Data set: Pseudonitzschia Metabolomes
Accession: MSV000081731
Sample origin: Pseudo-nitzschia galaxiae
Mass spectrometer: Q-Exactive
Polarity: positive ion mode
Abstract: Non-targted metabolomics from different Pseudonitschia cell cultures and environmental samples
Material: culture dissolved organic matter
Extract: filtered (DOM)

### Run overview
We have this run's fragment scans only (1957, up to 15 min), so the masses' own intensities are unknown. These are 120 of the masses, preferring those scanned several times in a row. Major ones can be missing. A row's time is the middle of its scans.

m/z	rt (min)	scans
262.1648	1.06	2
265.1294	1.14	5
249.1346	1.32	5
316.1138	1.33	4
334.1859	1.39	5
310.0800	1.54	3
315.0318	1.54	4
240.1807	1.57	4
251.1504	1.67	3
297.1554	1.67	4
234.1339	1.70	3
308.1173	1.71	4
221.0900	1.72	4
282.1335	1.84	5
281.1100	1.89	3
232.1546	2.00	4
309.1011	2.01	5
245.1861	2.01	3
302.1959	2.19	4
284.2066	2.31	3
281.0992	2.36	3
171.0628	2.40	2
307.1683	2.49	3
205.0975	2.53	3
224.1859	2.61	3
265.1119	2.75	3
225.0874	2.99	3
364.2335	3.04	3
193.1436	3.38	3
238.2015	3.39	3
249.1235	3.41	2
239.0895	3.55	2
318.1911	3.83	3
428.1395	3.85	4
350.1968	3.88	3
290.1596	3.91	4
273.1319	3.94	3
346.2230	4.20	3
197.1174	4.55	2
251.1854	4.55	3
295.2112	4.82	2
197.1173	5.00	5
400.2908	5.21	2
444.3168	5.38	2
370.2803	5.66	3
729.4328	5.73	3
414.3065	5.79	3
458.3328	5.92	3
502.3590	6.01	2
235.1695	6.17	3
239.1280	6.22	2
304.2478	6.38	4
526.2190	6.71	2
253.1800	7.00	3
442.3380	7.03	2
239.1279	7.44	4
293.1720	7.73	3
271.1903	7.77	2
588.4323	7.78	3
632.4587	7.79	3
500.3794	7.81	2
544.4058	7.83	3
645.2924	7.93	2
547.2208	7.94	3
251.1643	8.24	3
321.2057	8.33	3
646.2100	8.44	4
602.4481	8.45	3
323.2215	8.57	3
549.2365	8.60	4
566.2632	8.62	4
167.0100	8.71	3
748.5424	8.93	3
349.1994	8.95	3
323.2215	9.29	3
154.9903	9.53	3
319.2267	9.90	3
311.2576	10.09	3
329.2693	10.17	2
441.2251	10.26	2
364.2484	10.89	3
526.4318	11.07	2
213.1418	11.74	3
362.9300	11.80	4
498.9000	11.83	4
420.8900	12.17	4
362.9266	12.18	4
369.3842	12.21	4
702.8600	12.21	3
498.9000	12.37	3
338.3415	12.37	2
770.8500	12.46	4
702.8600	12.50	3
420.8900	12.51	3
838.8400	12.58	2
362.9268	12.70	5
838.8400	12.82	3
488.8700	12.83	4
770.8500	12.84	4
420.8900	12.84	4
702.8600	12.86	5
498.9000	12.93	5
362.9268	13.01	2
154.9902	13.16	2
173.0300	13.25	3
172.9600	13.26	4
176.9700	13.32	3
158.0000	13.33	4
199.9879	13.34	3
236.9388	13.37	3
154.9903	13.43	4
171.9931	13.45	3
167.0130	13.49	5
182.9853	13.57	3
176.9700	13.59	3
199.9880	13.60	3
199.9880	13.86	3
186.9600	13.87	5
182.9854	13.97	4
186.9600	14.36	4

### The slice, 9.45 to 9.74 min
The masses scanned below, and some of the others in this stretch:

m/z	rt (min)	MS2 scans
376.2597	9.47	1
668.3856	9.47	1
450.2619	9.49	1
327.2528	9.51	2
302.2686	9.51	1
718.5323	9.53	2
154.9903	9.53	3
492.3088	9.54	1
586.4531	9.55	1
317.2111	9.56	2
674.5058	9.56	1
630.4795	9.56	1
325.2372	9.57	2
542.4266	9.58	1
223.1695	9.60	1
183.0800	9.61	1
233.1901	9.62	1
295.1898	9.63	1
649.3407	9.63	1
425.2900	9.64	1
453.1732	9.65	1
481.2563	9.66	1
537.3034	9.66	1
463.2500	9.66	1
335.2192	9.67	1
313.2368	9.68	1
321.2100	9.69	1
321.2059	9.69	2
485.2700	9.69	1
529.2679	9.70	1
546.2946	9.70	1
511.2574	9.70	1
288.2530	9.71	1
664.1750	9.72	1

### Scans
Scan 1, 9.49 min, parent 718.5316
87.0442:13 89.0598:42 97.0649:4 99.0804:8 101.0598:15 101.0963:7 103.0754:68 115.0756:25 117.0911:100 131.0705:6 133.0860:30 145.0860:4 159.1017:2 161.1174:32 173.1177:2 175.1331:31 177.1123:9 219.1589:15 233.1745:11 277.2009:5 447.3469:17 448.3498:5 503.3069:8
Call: C35H76NO13+; most likely C35H72O13 as [M+NH4]+. No structure assigned.
Fragment ions: 87.0442 = C4H7O2+; 89.0598 = C4H9O2+; 97.0649 = C6H9O+; 99.0804 = C6H11O+; 101.0598 = C5H9O2+; 101.0963 = C6H13O+; 103.0754 = C5H11O2+; 115.0756 = C6H11O2+; 117.0911 = C6H13O2+; 131.0705 = C6H11O3+; 133.0860 = C6H13O3+; 161.1174 = C8H17O3+; 175.1331 = C9H19O3+; 177.1123 = C8H17O4+; 219.1589 = C11H23O4+; 233.1745 = C12H25O4+; 277.2009 = C14H29O5+; 503.3069 = C22H47O12+
Chance of each structure for C35H72O13 [M+NH4]+: CC(O)COC(C)COC(C)COC(C)COC(C)COC(C)COC(C)COC(C)COC(C)COC(C)COC(C)COCCO (in silico): 13%; CC(CO)OCC(C)OCC(C)OCC(C)OCC(C)OCC(C)OCC(C)OCC(C)OCC(C)OCC(C)OCC(C)OCCO (in silico): 5%; not listed: 82%

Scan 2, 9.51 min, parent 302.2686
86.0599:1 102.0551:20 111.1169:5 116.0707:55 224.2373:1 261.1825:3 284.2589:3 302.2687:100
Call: [M+H]+ of C17H35NO3; probably CCCCCCCCCCCCCNC(C(=O)O)C(C)O or a near isomer.
Fragment ions: 102.0551 = C4H8NO2+; 111.1169 = C8H15+ (C9H21NO3 lost); 116.0707 = C5H10NO2+ (C12H26O lost); 284.2589 = C17H34NO2+ (H2O lost); 302.2687 = C17H36NO3+ (precursor)

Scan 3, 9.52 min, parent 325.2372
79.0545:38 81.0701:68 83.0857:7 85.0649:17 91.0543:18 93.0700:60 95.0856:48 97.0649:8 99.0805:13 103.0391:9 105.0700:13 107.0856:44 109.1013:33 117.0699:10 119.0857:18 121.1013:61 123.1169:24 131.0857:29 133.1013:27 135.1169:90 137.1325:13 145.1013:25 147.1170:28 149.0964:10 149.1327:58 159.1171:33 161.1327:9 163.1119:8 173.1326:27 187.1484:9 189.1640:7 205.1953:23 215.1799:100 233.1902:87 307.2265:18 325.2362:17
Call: Probably MG 16:3, C19H32O4, as [M+H]+.
Fragment ions: 79.0545 = C6H7+; 81.0701 = C6H9+; 83.0857 = C6H11+; 85.0649 = C5H9O+; 91.0543 = C7H7+; 93.0700 = C7H9+; 95.0856 = C7H11+; 97.0649 = C6H9O+; 99.0805 = C6H11O+; 103.0391 = C4H7O3+; 105.0700 = C8H9+; 107.0856 = C8H11+; 109.1013 = C8H13+; 117.0699 = C9H9+; 119.0857 = C9H11+; 121.1013 = C9H13+; 123.1169 = C9H15+; 131.0857 = C10H11+; 133.1013 = C10H13+ (C9H20O4 lost); 135.1169 = C10H15+ (C9H18O4 lost); 137.1325 = C10H17+ (C9H16O4 lost); 145.1013 = C11H13+; 147.1170 = C11H15+ (C8H18O4 lost); 149.0964 = C10H13O+ (C9H20O3 lost); 149.1327 = C11H17+ (C8H16O4 lost); 159.1171 = C12H15+; 161.1327 = C12H17+ (C7H16O4 lost); 163.1119 = C11H15O+ (C8H18O3 lost); 173.1326 = C13H17+; 189.1640 = C14H21+ (C5H12O4 lost); 205.1953 = C15H25+ (C4H8O4 lost); 215.1799 = C16H23+; 233.1902 = C16H25O+ (C3H8O3 lost); 307.2265 = C19H31O3+ (H2O lost); 325.2362 = C19H33O4+ (precursor)

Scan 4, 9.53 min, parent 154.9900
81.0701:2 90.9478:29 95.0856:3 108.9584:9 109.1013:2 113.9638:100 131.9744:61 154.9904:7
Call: Probably not a sample metabolite as such: iron adduct ion, FeC4H7N2O+.

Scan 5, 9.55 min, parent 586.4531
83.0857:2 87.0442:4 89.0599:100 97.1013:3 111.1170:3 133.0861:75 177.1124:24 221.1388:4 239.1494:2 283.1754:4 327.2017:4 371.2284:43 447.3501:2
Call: C29H64NO10+; most likely C29H60O10 as [M+NH4]+. No structure assigned.
Fragment ions: 87.0442 = C4H7O2+; 89.0599 = C4H9O2+; 133.0861 = C6H13O3+; 177.1124 = C8H17O4+; 283.1754 = C12H27O7+; 327.2017 = C14H31O8+; 371.2284 = C16H35O9+

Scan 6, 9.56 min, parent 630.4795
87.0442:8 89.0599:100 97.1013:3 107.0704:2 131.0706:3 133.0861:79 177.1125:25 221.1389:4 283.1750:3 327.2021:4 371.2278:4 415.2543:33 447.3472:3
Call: C31H68NO11+; most likely C31H64O11 as [M+NH4]+. No structure assigned.
Fragment ions: 87.0442 = C4H7O2+; 89.0599 = C4H9O2+; 133.0861 = C6H13O3+; 177.1125 = C8H17O4+; 221.1389 = C10H21O5+; 415.2543 = C18H39O10+
Chance of each structure for C31H64O11 [M+NH4]+: CCCCCCCCCCCOCCOCCOCCOCCOCCOCCOCCOCCOCCOCCO: 35%; CCCCCC(CCCCC)OCCOCCOCCOCCOCCOCCOCCOCCOCCOCCO: 7%; not listed: 58%

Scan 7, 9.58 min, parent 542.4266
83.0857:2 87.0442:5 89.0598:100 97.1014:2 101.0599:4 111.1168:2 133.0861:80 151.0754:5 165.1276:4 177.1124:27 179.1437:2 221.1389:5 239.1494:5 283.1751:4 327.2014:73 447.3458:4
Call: C27H60NO9+; most likely C27H56O9 as [M+NH4]+. No structure assigned.
Fragment ions: 87.0442 = C4H7O2+; 89.0598 = C4H9O2+; 133.0861 = C6H13O3+; 151.0754 = C9H11O2+; 165.1276 = C11H17O+; 177.1124 = C8H17O4+; 221.1389 = C10H21O5+; 239.1494 = C10H23O6+; 327.2014 = C14H31O8+
Chance of each structure for C27H56O9 [M+NH4]+: CCCCCCCCCCCOCCOCCOCCOCCOCCOCCOCCOCCO: 13%; not listed: 87%

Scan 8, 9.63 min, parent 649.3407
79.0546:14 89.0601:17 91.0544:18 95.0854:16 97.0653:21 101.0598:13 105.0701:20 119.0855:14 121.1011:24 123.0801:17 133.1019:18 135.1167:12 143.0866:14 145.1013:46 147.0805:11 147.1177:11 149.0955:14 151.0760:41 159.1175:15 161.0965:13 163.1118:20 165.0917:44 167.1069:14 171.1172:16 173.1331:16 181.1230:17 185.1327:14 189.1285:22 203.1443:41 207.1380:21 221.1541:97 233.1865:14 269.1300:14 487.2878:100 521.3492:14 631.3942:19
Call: Losses from the precursor: C6H10O5 to 487.2878. Small ions: 173.1331 C13H17+, 171.1172 C13H15+, 165.0917 C10H13O2+, 163.1118 C11H15O+, 159.1175 C12H15+, 151.0760 C9H11O2+, 147.1177 C11H15+, 145.1013 C11H13+, 135.1167 C10H15+, 133.1019 C10H13+, 121.1011 C9H13+, 119.0855 C9H11+, 105.0701 C8H9+, 101.0598 C5H9O2+, 97.0653 C6H9O+, 95.0854 C7H11+, 91.0544 C7H7+, 89.0601 C4H9O2+, 79.0546 C6H7+. Often a marker: 91.0544 (benzyl or tropylium), 89.0601 (polyethylene glycol unit); isomers are possible. No confident formula. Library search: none.

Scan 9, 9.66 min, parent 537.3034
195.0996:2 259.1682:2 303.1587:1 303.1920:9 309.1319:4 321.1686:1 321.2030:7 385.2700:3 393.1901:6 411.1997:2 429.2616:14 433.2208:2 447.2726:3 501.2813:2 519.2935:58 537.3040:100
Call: C27H46NaO9+; most likely C27H46O9 as [M+Na]+. No structure assigned.
Fragment ions: 309.1319 = C14H22NaO6+; 321.2030 = C17H30NaO4+; 393.1901 = C19H30NaO7+ (C8H16O2 lost); 429.2616 = C24H38NaO5+ (C3H8O4 lost); 447.2726 = C24H40NaO6+ (C3H6O3 lost); 519.2935 = C27H44NaO8+ (H2O lost); 537.3040 = C27H46NaO9+ (precursor)

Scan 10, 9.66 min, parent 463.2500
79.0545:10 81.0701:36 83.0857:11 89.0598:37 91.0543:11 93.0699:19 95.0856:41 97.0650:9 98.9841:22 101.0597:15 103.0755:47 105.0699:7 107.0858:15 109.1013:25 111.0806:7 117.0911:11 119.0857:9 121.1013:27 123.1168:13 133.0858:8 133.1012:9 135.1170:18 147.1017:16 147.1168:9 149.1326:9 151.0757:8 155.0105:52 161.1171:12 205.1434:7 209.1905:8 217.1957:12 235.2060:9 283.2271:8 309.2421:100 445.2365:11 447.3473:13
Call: Small ions: 149.1326 C11H17+, 147.1168 C11H15+, 147.1017 C7H15O3+, 135.1170 C10H15+, 133.1012 C10H13+, 133.0858 C6H13O3+, 123.1168 C9H15+, 121.1013 C9H13+, 119.0857 C9H11+, 117.0911 C6H13O2+, 111.0806 C7H11O+, 109.1013 C8H13+, 107.0858 C8H11+, 105.0699 C8H9+, 103.0755 C5H11O2+, 101.0597 C5H9O2+, 97.0650 C6H9O+, 95.0856 C7H11+, 93.0699 C7H9+, 91.0543 C7H7+, 89.0598 C4H9O2+, 83.0857 C6H11+, 81.0701 C6H9+, 79.0545 C6H7+. Often a marker: 89.0598 (polyethylene glycol unit); isomers are possible. Ranked ion formulas (unconfirmed): C20H40NaO10+, score 0.23. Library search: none.

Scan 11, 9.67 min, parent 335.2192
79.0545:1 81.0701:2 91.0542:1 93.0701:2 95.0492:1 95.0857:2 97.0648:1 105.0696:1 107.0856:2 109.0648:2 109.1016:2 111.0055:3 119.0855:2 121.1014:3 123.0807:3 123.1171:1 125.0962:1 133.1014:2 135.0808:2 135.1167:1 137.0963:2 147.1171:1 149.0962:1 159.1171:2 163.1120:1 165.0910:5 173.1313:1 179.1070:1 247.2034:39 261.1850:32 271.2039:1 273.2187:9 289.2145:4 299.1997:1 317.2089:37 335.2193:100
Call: C18H32NaO4+; most likely C18H32O4 as [M+Na]+. No structure assigned.
Fragment ions: 81.0701 = C6H9+; 93.0701 = C7H9+; 95.0857 = C7H11+; 107.0856 = C8H11+; 109.0648 = C7H9O+; 109.1016 = C8H13+; 111.0055 = C3H4NaO3+; 121.1014 = C9H13+; 123.0807 = C8H11O+; 133.1014 = C10H13+; 135.0808 = C9H11O+; 137.0963 = C9H13O+ (C9H19NaO3 lost); 159.1171 = C12H15+; 165.0910 = C10H13O2+; 247.2034 = C15H28NaO+ (C3H4O3 lost); 261.1850 = C17H25O2+; 273.2187 = C17H30NaO+ (CH2O3 lost); 289.2145 = C17H30NaO2+ (CH2O2 lost); 317.2089 = C18H30NaO3+ (H2O lost); 335.2193 = C18H32NaO4+ (precursor)

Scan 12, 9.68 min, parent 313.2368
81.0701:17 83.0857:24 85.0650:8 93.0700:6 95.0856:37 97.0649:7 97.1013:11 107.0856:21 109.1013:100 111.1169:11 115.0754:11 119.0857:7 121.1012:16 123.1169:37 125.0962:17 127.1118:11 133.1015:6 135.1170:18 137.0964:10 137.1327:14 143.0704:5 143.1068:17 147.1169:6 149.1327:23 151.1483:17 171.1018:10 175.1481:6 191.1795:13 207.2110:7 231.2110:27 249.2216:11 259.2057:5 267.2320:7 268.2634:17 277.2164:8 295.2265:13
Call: Appears at about the same time as scan 11, and together they fit one molecule, C18H32O4, as [M+Na]+ there and [M+H]+ here. So this ion is probably C18H33O4+.
Fragment ions: 81.0701 = C6H9+; 83.0857 = C6H11+; 93.0700 = C7H9+; 95.0856 = C7H11+; 97.0649 = C6H9O+; 97.1013 = C7H13+; 107.0856 = C8H11+; 109.1013 = C8H13+; 111.1169 = C8H15+; 119.0857 = C9H11+; 121.1012 = C9H13+ (C9H20O4 lost); 123.1169 = C9H15+ (C9H18O4 lost); 125.0962 = C8H13O+ (C10H20O3 lost); 133.1015 = C10H13+; 135.1170 = C10H15+ (C8H18O4 lost); 137.0964 = C9H13O+ (C9H20O3 lost); 137.1327 = C10H17+ (C8H16O4 lost); 147.1169 = C11H15+; 149.1327 = C11H17+ (C7H16O4 lost); 151.1483 = C11H19+ (C7H14O4 lost); 191.1795 = C14H23+ (C4H10O4 lost); 207.2110 = C15H27+ (C3H6O4 lost); 231.2110 = C17H27+; 249.2216 = C17H29O+ (CH2O2 + H2O lost); 277.2164 = C18H29O2+ (2 H2O lost); 295.2265 = C18H31O3+ (H2O lost)

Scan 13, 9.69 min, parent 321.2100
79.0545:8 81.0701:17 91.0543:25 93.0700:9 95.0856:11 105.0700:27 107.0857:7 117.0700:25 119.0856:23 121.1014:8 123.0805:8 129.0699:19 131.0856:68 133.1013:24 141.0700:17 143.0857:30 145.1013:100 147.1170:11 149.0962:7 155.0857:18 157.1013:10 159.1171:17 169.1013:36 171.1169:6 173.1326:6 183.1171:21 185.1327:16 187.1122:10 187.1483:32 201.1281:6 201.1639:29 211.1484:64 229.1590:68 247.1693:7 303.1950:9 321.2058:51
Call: Small ions: 173.1326 C13H17+, 171.1169 C13H15+, 159.1171 C12H15+, 157.1013 C12H13+, 147.1170 C11H15+, 145.1013 C11H13+, 143.0857 C11H11+, 133.1013 C10H13+, 131.0856 C10H11+, 129.0699 C10H9+, 121.1014 C9H13+, 119.0856 C9H11+, 117.0700 C9H9+, 107.0857 C8H11+, 105.0700 C8H9+, 95.0856 C7H11+, 93.0700 C7H9+, 91.0543 C7H7+, 81.0701 C6H9+, 79.0545 C6H7+. Often a marker: 91.0543 (benzyl or tropylium); isomers are possible. No confident formula. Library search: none.

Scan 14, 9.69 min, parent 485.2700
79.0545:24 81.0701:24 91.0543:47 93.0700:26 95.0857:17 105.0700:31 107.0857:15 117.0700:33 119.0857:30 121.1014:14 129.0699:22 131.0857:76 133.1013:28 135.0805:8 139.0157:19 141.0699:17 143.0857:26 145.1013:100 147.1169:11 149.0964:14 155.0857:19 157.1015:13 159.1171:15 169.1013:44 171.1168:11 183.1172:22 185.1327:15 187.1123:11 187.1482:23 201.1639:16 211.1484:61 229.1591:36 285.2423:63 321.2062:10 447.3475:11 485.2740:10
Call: Small ions: 171.1168 C13H15+, 169.1013 C13H13+, 159.1171 C12H15+, 157.1015 C12H13+, 155.0857 C12H11+, 149.0964 C10H13O+, 147.1169 C11H15+, 145.1013 C11H13+, 143.0857 C11H11+, 141.0699 C11H9+, 135.0805 C9H11O+, 133.1013 C10H13+, 131.0857 C10H11+, 129.0699 C10H9+, 121.1014 C9H13+, 119.0857 C9H11+, 117.0700 C9H9+, 107.0857 C8H11+, 105.0700 C8H9+, 95.0857 C7H11+, 93.0700 C7H9+, 91.0543 C7H7+, 81.0701 C6H9+, 79.0545 C6H7+. Often a marker: 91.0543 (benzyl or tropylium); isomers are possible. Ranked ion formulas (unconfirmed): C32H37O4+, score 0.38. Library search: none.

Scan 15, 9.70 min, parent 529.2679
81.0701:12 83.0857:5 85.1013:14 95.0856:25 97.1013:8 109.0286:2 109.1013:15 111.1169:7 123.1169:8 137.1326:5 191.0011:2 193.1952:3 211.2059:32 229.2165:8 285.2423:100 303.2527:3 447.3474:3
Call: Probably SQMG 14:0, C23H44O11S, as [M+H]+.
Fragment ions: 81.0701 = C6H9+; 83.0857 = C6H11+; 85.1013 = C6H13+; 95.0856 = C7H11+; 97.1013 = C7H13+; 109.1013 = C8H13+; 111.1169 = C8H15+; 123.1169 = C9H15+; 137.1326 = C10H17+; 211.2059 = C14H27O+; 229.2165 = C14H29O2+; 285.2423 = C17H33O3+

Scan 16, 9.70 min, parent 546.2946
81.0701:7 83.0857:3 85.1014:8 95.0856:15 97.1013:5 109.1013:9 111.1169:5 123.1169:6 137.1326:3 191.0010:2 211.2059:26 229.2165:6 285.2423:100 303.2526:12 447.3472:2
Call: Comes out with scan 15, and together they fit one molecule, C23H44O11S, as [M+H]+ there and [M+NH4]+ here. A weak lead: SQMG 14:0, C23H44O11S, [M+NH4]+.
Fragment ions: 81.0701 = C6H9+; 85.1014 = C6H13+; 95.0856 = C7H11+; 97.1013 = C7H13+; 109.1013 = C8H13+; 111.1169 = C8H15+; 123.1169 = C9H15+; 211.2059 = C14H27O+; 229.2165 = C14H29O2+; 285.2423 = C17H33O3+; 303.2526 = C17H35O4+

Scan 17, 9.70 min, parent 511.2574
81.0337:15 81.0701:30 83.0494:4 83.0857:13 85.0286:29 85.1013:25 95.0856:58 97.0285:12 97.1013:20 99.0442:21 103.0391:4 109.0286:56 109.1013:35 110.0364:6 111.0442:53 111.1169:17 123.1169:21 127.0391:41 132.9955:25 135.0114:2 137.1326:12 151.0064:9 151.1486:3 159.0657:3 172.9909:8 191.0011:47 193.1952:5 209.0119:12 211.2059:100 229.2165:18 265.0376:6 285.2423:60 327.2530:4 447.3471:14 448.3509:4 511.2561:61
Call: A weak lead: SQMG 14:0, C23H44O11S, [M+H-H2O]+.
Fragment ions: 81.0337 = C5H5O+; 81.0701 = C6H9+; 83.0857 = C6H11+; 85.0286 = C4H5O2+; 85.1013 = C6H13+; 95.0856 = C7H11+; 97.0285 = C5H5O2+; 97.1013 = C7H13+; 99.0442 = C5H7O2+; 109.0286 = C6H5O2+; 109.1013 = C8H13+; 111.0442 = C6H7O2+; 111.1169 = C8H15+; 123.1169 = C9H15+; 127.0391 = C6H7O3+; 132.9955 = C4H5O3S+; 137.1326 = C10H17+; 151.0064 = C4H7O4S+; 172.9909 = C6H5O4S+; 191.0011 = C6H7O5S+; 193.1952 = C14H25+; 209.0119 = C6H9O6S+; 211.2059 = C14H27O+; 229.2165 = C14H29O2+; 265.0376 = C9H13O7S+; 285.2423 = C17H33O3+; 327.2530 = C19H35O4+ (C4H8O6S lost); 511.2561 = C23H43O10S+ (precursor)

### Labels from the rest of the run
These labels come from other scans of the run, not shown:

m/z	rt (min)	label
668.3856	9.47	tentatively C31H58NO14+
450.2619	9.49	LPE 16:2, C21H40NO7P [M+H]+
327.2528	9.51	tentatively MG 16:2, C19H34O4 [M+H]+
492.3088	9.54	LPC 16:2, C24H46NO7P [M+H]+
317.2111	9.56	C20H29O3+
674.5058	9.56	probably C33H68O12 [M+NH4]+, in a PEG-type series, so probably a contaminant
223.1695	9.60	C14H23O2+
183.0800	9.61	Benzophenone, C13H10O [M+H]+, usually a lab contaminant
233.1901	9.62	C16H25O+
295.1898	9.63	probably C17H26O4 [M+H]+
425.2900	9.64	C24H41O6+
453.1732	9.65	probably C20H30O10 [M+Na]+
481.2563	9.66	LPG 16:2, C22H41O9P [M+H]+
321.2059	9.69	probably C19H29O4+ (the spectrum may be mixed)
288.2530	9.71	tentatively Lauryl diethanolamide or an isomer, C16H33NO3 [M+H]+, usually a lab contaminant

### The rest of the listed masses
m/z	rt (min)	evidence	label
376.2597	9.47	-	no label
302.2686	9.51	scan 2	likely CCCCCCCCCCCCCNC(C(=O)O)C(C)O or an isomer, C17H35NO3 [M+H]+
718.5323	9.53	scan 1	probably C35H72O13 [M+NH4]+, in a PEG-type series, so probably a contaminant
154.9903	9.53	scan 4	probably an iron adduct ion
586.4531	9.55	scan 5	probably C29H60O10 [M+NH4]+, in a PEG-type series, so probably a contaminant
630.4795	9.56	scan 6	probably C31H64O11 [M+NH4]+, in a PEG-type series, so probably a contaminant
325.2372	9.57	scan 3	likely MG 16:3, C19H32O4 [M+H]+
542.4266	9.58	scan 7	probably C27H56O9 [M+NH4]+, in a PEG-type series, so probably a contaminant
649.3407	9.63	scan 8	no label
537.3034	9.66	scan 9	probably C27H46O9 [M+Na]+
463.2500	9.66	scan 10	no label
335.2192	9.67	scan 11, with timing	probably [M+Na]+ of the molecule that gives 313.2368 (C18H32O4)
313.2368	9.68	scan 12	probably C18H32O4 [M+H]+
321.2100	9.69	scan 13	no label
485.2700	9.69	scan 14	no label
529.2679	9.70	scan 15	likely SQMG 14:0, C23H44O11S [M+H]+
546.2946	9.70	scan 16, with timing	probably [M+NH4]+ of the molecule that gives 529.2679 (likely SQMG 14:0)
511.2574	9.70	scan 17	tentatively SQMG 14:0, C23H44O11S [M+H-H2O]+
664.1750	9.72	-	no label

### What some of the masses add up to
- At 9.68 min, 2 masses probably come from one molecule, C18H32O4: 313.2368 [M+H]+ and 335.2192 [M+Na]+.
- At 9.70 min, 2 masses probably come from one molecule, likely SQMG 14:0 (C23H44O11S): 529.2679 [M+H]+ and 546.2946 [M+NH4]+.